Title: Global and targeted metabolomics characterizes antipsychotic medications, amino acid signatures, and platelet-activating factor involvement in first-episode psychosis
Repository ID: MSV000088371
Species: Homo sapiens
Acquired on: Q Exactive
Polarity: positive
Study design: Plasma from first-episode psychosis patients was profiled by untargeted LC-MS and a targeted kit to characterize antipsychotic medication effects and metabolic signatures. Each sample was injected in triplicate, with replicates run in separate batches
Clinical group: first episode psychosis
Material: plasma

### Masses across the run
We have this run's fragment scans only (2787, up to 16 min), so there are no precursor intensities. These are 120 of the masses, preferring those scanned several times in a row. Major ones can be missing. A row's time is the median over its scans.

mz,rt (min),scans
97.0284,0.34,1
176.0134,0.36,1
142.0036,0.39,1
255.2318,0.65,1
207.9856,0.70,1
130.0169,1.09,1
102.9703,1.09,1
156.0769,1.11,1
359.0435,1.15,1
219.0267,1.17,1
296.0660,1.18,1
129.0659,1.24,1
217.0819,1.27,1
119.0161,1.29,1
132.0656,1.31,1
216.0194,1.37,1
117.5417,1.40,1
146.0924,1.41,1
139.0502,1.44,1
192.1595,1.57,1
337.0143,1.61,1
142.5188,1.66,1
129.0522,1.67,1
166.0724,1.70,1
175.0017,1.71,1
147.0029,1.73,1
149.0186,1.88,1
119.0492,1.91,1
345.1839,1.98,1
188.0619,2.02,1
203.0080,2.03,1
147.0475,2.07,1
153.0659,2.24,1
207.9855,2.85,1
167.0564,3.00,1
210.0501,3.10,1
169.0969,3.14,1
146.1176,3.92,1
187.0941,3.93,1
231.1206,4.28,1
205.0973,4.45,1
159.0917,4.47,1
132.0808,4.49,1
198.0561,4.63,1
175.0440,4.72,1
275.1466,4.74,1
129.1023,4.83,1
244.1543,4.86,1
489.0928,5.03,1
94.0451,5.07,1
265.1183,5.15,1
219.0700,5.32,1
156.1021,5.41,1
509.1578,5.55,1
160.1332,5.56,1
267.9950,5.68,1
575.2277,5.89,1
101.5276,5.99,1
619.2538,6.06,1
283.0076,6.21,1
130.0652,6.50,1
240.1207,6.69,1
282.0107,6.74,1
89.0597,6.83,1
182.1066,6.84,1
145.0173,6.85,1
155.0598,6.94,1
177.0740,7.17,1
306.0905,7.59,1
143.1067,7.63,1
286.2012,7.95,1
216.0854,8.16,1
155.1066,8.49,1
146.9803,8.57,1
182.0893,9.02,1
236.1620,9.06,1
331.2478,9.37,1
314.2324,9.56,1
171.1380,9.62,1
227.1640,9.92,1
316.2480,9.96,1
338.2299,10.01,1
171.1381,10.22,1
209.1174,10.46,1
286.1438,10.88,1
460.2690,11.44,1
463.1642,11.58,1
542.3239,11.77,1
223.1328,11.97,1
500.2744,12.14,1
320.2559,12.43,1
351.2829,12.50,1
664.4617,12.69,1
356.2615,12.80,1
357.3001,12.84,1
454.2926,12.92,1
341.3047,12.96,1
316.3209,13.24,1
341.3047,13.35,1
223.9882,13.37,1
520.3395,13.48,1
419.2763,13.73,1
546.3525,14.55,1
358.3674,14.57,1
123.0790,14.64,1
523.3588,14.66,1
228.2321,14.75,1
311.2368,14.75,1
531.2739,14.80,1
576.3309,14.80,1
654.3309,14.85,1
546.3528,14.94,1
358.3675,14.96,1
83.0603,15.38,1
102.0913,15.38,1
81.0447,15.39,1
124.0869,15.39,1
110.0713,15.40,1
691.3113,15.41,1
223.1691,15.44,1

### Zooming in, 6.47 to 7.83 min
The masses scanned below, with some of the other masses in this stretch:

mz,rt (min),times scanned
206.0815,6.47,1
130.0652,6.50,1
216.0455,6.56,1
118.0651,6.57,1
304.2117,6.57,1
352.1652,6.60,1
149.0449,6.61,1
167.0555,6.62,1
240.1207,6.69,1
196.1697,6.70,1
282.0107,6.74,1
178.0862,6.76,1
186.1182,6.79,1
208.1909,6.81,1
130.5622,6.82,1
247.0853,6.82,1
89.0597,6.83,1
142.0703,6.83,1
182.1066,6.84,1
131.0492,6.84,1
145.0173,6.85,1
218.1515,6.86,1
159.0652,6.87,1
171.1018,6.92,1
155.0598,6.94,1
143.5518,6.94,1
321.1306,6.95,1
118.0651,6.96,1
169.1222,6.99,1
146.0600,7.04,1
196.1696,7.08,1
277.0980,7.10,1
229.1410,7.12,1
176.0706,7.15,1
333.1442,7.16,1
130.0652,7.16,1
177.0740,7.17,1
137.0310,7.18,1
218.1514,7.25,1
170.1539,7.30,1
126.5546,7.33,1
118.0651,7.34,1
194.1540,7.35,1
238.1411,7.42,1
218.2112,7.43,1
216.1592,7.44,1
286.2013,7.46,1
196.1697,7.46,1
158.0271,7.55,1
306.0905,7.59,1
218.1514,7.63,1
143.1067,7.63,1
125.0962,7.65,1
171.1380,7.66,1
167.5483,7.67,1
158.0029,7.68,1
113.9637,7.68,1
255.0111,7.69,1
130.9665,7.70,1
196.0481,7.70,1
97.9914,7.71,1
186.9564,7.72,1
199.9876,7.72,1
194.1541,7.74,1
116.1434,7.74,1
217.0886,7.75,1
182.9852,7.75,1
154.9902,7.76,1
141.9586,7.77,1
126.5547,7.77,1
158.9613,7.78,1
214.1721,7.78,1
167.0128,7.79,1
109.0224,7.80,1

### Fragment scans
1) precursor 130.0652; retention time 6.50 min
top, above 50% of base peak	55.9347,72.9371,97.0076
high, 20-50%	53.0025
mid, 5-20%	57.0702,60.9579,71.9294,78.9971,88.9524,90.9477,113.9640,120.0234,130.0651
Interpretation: The ion is C9H8N+. May be an in-source fragment.

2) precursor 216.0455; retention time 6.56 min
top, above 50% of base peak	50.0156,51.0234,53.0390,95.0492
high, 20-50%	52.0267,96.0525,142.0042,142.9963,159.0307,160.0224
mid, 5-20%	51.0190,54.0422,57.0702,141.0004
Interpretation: Small ions: 95.0492 C6H7O+, 57.0702 C4H9+, 53.0390 C4H5+, 51.0234 C4H3+.

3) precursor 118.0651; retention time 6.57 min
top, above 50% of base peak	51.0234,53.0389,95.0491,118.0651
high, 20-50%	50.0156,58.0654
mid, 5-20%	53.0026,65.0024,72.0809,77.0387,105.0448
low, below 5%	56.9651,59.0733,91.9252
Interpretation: The ion is C8H8N+. Estimated probability 0.99.
Annotated peaks:
  50.0156 C4H2+•
  51.0234 C4H3+ loss of C4H5N
  53.0389 C4H5+ loss of C4H3N
  77.0387 C6H5+ loss of C2H3N
  118.0651 C8H8N+ precursor

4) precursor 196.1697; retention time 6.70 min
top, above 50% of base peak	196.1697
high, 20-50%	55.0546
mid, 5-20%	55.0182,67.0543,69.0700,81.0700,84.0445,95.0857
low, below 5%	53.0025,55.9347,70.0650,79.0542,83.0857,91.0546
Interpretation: Likely formula C12H21NO ([M+H]+, ion C12H22NO+). Estimated probability 0.75.
Annotated peaks:
  53.0025 C3HO+ loss of C9H21N
  55.0182 C3H3O+ loss of C9H19N
  55.0546 C4H7+ loss of C8H15NO
  67.0543 C5H7+ loss of C7H15NO
  69.0700 C5H9+ loss of C7H13NO
  70.0650 C4H8N+ loss of C8H14O
  79.0542 C6H7+ loss of C6H15NO
  81.0700 C6H9+ loss of C6H13NO
  83.0857 C6H11+ loss of C6H11NO
  84.0445 C4H6NO+ loss of C8H16
  91.0546 C7H7+
  95.0857 C7H11+ loss of C5H11NO
  196.1697 C12H22NO+ precursor
Ranked candidates for C12H21NO [M+H]+:
  16% 5-[(E)-oct-1-enyl]pyrrolidin-2-one, CCCCCCC=CC1CCC(=O)N1
  84% other

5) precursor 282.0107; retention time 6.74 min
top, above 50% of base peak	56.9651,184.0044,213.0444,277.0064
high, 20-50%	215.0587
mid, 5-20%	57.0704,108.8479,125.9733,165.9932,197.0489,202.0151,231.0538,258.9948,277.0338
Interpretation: Probably not a sample metabolite as such: calcium adduct ion, CaC10H12NO4S+. Estimated probability 0.72.

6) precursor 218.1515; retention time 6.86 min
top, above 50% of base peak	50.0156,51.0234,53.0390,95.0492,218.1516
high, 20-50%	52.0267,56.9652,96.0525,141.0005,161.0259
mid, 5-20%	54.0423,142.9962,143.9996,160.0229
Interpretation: The ion is C12H21NNaO+. Another ion of the same compound would help confirm this. Estimated probability 0.97.
Annotated peaks:
  50.0156 C4H2+•
  51.0234 C4H3+ loss of C8H18NNaO
  53.0390 C4H5+ loss of C8H16NNaO
  95.0492 C6H7O+ loss of C6H14NNa
  218.1516 C12H21NNaO+ precursor

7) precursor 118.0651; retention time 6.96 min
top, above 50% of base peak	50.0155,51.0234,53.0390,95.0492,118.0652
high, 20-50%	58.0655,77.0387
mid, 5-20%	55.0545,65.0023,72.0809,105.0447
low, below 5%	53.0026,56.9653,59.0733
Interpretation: The ion is C8H8N+. Estimated probability 0.99.
Annotated peaks:
  50.0155 C4H2+•
  51.0234 C4H3+ loss of C4H5N
  53.0390 C4H5+ loss of C4H3N
  77.0387 C6H5+ loss of C2H3N
  118.0652 C8H8N+ precursor

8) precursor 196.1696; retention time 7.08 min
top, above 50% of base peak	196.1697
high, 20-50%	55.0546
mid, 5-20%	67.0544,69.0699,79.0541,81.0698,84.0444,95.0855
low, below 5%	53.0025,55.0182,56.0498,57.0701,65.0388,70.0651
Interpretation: Likely formula C12H21NO ([M+H]+, ion C12H22NO+). Estimated probability 0.74.
Annotated peaks:
  53.0025 C3HO+ loss of C9H21N
  55.0182 C3H3O+ loss of C9H19N
  55.0546 C4H7+ loss of C8H15NO
  56.0498 C3H6N+ loss of C9H16O
  57.0701 C4H9+ loss of C8H13NO
  65.0388 C5H5+ loss of C7H17NO
  67.0544 C5H7+ loss of C7H15NO
  69.0699 C5H9+ loss of C7H13NO
  70.0651 C4H8N+ loss of C8H14O
  79.0541 C6H7+ loss of C6H15NO
  81.0698 C6H9+ loss of C6H13NO
  84.0444 C4H6NO+ loss of C8H16
  95.0855 C7H11+ loss of C5H11NO
  196.1697 C12H22NO+ precursor
Ranked candidates for C12H21NO [M+H]+:
  16% 5-[(E)-oct-1-enyl]pyrrolidin-2-one, CCCCCCC=CC1CCC(=O)N1
  84% other

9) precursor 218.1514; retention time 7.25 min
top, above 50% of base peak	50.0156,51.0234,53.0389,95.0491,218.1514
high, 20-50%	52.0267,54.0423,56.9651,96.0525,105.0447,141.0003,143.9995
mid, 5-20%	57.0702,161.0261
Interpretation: The ion is C12H21NNaO+. Another ion of the same compound would help confirm this. Estimated probability 0.98.
Annotated peaks:
  50.0156 C4H2+•
  51.0234 C4H3+ loss of C8H18NNaO
  53.0389 C4H5+ loss of C8H16NNaO
  57.0702 C4H9+ loss of C8H12NNaO
  95.0491 C6H7O+ loss of C6H14NNa
  218.1514 C12H21NNaO+ precursor

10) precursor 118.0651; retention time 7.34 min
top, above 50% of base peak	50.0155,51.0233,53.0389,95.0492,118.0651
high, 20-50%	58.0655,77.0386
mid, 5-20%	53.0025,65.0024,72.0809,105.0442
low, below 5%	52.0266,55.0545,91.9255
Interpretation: The ion is C8H8N+. Estimated probability 0.99.
Annotated peaks:
  50.0155 C4H2+•
  51.0233 C4H3+ loss of C4H5N
  53.0389 C4H5+ loss of C4H3N
  77.0386 C6H5+ loss of C2H3N
  118.0651 C8H8N+ precursor

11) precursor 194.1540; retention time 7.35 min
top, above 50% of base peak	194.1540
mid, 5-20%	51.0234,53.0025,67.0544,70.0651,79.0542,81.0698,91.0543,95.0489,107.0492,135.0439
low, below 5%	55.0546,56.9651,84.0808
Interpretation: Best ion formula, uncertain: C12H20NO+. Estimated probability 0.75.
Annotated peaks:
  51.0234 C4H3+ loss of C8H17NO
  53.0025 C3HO+ loss of C9H19N
  55.0546 C4H7+ loss of C8H13NO
  67.0544 C5H7+ loss of C7H13NO
  70.0651 C4H8N+ loss of C8H12O
  79.0542 C6H7+ loss of C6H13NO
  81.0698 C6H9+ loss of C6H11NO
  84.0808 C5H10N+ loss of C7H10O
  91.0543 C7H7+ loss of C5H13NO
  95.0489 C6H7O+ loss of C6H13N
  107.0492 C7H7O+ loss of C5H13N
  194.1540 C12H20NO+ precursor

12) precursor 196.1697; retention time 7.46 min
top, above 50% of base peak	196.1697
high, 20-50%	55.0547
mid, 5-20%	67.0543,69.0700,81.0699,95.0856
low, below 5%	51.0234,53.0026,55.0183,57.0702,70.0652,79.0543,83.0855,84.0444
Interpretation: Likely formula C12H21NO ([M+H]+, ion C12H22NO+). Estimated probability 0.74.
Annotated peaks:
  51.0234 C4H3+ loss of C8H19NO
  53.0026 C3HO+ loss of C9H21N
  55.0183 C3H3O+ loss of C9H19N
  55.0547 C4H7+ loss of C8H15NO
  57.0702 C4H9+ loss of C8H13NO
  67.0543 C5H7+ loss of C7H15NO
  69.0700 C5H9+ loss of C7H13NO
  70.0652 C4H8N+ loss of C8H14O
  79.0543 C6H7+ loss of C6H15NO
  81.0699 C6H9+ loss of C6H13NO
  83.0855 C6H11+ loss of C6H11NO
  84.0444 C4H6NO+ loss of C8H16
  95.0856 C7H11+ loss of C5H11NO
  196.1697 C12H22NO+ precursor
Ranked candidates for C12H21NO [M+H]+:
  16% 5-[(E)-oct-1-enyl]pyrrolidin-2-one, CCCCCCC=CC1CCC(=O)N1
  84% other

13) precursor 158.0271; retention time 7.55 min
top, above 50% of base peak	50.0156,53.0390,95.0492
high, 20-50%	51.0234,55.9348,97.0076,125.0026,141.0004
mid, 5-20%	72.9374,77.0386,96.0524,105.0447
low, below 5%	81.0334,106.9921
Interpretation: Tentative: Benzenesulfonamide (C6H7NO2S, [M+H]+), NS(=O)(=O)c1ccccc1, or a close isomer.
Annotated peaks:
  50.0156 C4H2+•
  51.0234 C4H3+ loss of C2H5NO2S
  53.0390 C4H5+ loss of C2H3NO2S
  77.0386 C6H5+ loss of H3NO2S
  81.0334 C5H5O+ loss of CH3NOS
  95.0492 C6H7O+ loss of HNOS

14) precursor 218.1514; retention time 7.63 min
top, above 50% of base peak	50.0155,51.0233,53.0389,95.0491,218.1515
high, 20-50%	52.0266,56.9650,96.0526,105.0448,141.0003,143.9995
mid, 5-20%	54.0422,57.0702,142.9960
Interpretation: The ion is C12H21NNaO+. Another ion of the same compound would help confirm this. Estimated probability 0.97.
Annotated peaks:
  50.0155 C4H2+•
  51.0233 C4H3+ loss of C8H18NNaO
  53.0389 C4H5+ loss of C8H16NNaO
  57.0702 C4H9+ loss of C8H12NNaO
  95.0491 C6H7O+ loss of C6H14NNa
  218.1515 C12H21NNaO+ precursor

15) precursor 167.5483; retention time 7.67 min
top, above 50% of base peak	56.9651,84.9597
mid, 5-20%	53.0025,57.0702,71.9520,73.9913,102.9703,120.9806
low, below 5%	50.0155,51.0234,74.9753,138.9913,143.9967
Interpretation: Reads as inorganic or metal-containing ion. Estimated probability 0.80.

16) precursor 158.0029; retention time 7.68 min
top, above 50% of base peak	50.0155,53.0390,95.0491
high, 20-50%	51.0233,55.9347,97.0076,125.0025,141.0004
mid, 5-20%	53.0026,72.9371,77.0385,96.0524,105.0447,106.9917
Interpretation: Unassigned.

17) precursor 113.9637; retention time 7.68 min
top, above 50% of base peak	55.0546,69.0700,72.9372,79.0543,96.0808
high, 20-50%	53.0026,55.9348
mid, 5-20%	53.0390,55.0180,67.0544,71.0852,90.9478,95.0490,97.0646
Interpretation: Probably not a sample metabolite as such: iron adduct ion, FeC2H4NO+. Estimated probability 0.93.

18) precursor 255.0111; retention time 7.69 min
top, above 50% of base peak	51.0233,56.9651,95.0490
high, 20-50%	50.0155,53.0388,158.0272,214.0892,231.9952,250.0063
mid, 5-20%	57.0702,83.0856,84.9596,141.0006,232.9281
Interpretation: Small ions: 53.0388 C4H5+, 51.0233 C4H3+.

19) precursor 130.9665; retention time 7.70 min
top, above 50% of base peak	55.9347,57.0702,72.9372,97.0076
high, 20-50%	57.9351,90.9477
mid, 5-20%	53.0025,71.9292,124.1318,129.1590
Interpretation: Reads as inorganic or metal-containing ion. Estimated probability 0.80.

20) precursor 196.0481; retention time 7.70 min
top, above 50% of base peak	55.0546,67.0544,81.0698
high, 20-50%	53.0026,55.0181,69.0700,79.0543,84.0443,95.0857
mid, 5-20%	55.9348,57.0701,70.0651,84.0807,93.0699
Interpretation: Small ions: 84.0443 C4H6NO+, 55.0181 C3H3O+.

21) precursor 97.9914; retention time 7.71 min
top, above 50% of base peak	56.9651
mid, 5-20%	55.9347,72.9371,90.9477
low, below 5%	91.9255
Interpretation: Reads as inorganic or metal-containing ion. Estimated probability 0.80.

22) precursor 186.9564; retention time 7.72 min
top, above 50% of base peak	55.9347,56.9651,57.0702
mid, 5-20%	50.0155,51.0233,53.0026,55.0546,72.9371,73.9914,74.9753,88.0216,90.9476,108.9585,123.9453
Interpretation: Reads as inorganic or metal-containing ion. Estimated probability 0.80.

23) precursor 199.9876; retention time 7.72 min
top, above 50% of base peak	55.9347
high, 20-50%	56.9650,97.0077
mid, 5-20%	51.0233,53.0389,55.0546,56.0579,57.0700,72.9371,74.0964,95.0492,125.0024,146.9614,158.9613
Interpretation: Probably not a sample metabolite as such: iron adduct ion, FeC5H8N2O3+. Estimated probability 0.50.

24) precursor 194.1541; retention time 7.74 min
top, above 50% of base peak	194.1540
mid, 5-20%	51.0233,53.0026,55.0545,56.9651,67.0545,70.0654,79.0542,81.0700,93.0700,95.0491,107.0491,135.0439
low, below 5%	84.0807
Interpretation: The ion is C12H20NO+. Estimated probability 0.98.
Annotated peaks:
  51.0233 C4H3+ loss of C8H17NO
  53.0026 C3HO+ loss of C9H19N
  55.0545 C4H7+ loss of C8H13NO
  67.0545 C5H7+ loss of C7H13NO
  70.0654 C4H8N+ loss of C8H12O
  79.0542 C6H7+ loss of C6H13NO
  81.0700 C6H9+ loss of C6H11NO
  84.0807 C5H10N+ loss of C7H10O
  93.0700 C7H9+ loss of C5H11NO
  95.0491 C6H7O+ loss of C6H13N
  107.0491 C7H7O+ loss of C5H13N
  194.1540 C12H20NO+ precursor
Ranked candidates for C12H19NO [M+H]+:
  19% 1-azatricyclo[7.3.1.05,13]tridecan-2-one, O=C1CCC2CCCC3CCCN1C32
  81% other

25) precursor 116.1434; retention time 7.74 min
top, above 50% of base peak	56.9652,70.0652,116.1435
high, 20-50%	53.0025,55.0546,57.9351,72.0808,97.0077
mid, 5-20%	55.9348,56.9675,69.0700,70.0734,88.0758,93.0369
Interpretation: The ion is C7H18N+. A better scan would help confirm this.

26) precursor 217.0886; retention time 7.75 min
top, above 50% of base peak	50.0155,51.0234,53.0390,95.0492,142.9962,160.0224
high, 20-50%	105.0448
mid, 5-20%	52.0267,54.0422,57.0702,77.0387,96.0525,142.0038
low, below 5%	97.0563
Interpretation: Small ions: 95.0492 C6H7O+, 57.0702 C4H9+, 53.0390 C4H5+, 51.0234 C4H3+. Tentative formulas, best first: C10H17O3S+, score 0.50.

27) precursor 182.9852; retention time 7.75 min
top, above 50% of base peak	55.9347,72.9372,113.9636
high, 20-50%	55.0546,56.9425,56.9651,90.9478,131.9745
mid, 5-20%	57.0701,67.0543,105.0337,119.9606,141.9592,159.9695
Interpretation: Reads as inorganic or metal-containing ion. Estimated probability 0.80.

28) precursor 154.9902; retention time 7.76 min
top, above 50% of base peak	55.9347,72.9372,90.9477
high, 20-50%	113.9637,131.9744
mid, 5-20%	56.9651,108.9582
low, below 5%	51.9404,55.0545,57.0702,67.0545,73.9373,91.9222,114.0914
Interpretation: Reads as inorganic or metal-containing ion. Estimated probability 0.80.

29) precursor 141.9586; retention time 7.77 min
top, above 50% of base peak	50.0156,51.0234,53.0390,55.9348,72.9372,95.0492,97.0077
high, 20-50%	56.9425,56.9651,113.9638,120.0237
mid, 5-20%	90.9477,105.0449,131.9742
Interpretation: Probably not a sample metabolite as such: iron adduct ion, FeC3H4NO2+. Estimated probability 0.97.

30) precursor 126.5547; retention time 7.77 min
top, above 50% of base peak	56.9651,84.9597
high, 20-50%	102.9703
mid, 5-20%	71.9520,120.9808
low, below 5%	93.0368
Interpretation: Reads as inorganic or metal-containing ion. Estimated probability 0.80.

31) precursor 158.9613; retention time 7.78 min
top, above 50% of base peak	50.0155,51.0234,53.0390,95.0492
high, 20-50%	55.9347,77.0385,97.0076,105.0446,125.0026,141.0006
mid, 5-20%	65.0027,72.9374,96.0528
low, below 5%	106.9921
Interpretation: Unknown.

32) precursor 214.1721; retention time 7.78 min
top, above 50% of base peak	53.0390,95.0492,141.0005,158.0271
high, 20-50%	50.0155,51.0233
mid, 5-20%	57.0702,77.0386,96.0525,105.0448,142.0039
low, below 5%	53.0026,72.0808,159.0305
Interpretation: No annotation.

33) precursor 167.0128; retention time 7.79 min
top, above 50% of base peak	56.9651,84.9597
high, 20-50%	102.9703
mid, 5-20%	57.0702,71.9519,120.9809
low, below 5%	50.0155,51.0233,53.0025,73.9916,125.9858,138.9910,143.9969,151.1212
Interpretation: Reads as inorganic or metal-containing ion. Estimated probability 0.80.

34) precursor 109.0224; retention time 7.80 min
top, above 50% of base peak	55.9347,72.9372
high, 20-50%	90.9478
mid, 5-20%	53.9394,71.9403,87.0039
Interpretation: Reads as inorganic or metal-containing ion. Estimated probability 0.80.

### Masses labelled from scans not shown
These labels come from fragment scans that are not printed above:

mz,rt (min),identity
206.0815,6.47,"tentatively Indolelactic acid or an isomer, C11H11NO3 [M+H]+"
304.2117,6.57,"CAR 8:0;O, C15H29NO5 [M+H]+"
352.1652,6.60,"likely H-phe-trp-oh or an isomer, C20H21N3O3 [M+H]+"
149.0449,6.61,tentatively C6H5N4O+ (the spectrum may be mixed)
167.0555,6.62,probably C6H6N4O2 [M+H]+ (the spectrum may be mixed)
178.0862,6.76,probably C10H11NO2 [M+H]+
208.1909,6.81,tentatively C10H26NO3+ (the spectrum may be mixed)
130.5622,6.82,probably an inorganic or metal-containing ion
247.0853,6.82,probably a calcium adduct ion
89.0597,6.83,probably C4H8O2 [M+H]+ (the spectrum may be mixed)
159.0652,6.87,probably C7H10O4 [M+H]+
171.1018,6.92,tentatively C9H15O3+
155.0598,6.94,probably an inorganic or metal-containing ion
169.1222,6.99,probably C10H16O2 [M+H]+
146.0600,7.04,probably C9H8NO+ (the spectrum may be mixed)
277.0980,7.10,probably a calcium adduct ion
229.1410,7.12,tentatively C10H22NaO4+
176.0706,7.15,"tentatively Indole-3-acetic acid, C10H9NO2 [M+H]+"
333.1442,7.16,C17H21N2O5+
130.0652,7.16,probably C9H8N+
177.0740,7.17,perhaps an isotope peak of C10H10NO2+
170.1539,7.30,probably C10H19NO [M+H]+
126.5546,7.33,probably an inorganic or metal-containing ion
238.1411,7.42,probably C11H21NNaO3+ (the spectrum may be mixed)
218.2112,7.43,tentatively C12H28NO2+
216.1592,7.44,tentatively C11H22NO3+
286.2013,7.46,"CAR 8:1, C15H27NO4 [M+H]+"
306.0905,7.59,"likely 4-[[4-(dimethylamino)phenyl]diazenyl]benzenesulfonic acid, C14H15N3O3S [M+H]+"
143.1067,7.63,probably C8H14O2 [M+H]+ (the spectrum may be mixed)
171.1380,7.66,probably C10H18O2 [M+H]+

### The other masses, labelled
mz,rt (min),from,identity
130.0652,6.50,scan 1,probably C9H8N+
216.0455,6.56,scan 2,unknown
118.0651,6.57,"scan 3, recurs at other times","C8H8N+ (perhaps background, or a peak's tail)"
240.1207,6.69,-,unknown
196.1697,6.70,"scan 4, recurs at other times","probably C12H21NO [M+H]+ (perhaps background, or a peak's tail)"
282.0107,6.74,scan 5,probably a calcium adduct ion
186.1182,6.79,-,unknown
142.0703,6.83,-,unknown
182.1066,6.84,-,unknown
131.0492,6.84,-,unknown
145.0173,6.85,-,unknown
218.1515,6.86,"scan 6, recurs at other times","probably C12H21NNaO+ (perhaps background, or a peak's tail)"
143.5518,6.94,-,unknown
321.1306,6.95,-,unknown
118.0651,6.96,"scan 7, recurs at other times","C8H8N+ (perhaps background, or a peak's tail)"
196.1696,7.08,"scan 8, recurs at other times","probably C12H21NO [M+H]+ (perhaps background, or a peak's tail)"
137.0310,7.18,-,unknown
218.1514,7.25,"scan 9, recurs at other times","probably C12H21NNaO+ (perhaps background, or a peak's tail)"
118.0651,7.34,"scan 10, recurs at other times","C8H8N+ (perhaps background, or a peak's tail)"
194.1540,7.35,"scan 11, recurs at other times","tentatively C12H20NO+ (perhaps background, or a peak's tail)"
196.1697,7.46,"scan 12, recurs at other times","probably C12H21NO [M+H]+ (perhaps background, or a peak's tail)"
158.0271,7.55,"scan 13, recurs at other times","tentatively Benzenesulfonamide or an isomer, C6H7NO2S [M+H]+ (perhaps background, or a peak's tail)"
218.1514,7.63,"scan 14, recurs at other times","probably C12H21NNaO+ (perhaps background, or a peak's tail)"
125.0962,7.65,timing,probably [M+H-H2O]+ of the molecule that gives 143.1067 (C8H14O2)
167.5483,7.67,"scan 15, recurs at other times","probably an inorganic or metal-containing ion (perhaps background, or a peak's tail)"
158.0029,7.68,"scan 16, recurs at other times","unknown (perhaps background, or a peak's tail)"
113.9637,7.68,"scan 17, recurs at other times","probably an iron adduct ion (perhaps background, or a peak's tail)"
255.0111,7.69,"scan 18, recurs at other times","unknown (perhaps background, or a peak's tail)"
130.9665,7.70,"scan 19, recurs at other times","probably an inorganic or metal-containing ion (perhaps background, or a peak's tail)"
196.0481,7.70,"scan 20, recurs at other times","unknown (perhaps background, or a peak's tail)"
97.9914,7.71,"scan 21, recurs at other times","probably an inorganic or metal-containing ion (perhaps background, or a peak's tail)"
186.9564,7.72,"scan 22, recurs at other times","probably an inorganic or metal-containing ion (perhaps background, or a peak's tail)"
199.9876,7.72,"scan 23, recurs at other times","probably an iron adduct ion (perhaps background, or a peak's tail)"
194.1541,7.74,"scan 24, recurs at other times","C12H20NO+ (perhaps background, or a peak's tail)"
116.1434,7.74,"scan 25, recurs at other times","probably C7H18N+ (perhaps background, or a peak's tail)"
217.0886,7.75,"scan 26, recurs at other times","unknown (perhaps background, or a peak's tail)"
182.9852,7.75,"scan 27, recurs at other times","probably an inorganic or metal-containing ion (perhaps background, or a peak's tail)"
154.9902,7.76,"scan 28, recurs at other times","probably an inorganic or metal-containing ion (perhaps background, or a peak's tail)"
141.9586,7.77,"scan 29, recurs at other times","probably an iron adduct ion (perhaps background, or a peak's tail)"
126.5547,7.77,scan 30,probably an inorganic or metal-containing ion
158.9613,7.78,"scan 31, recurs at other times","unknown (perhaps background, or a peak's tail)"
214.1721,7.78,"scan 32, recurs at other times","unknown (perhaps background, or a peak's tail)"
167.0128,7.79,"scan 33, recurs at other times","probably an inorganic or metal-containing ion (perhaps background, or a peak's tail)"
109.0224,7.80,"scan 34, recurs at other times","probably an inorganic or metal-containing ion (perhaps background, or a peak's tail)"

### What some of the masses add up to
- At 7.63 min, 2 masses probably come from one molecule, C8H14O2: 143.1067 [M+H]+ and 125.0962 [M+H-H2O]+.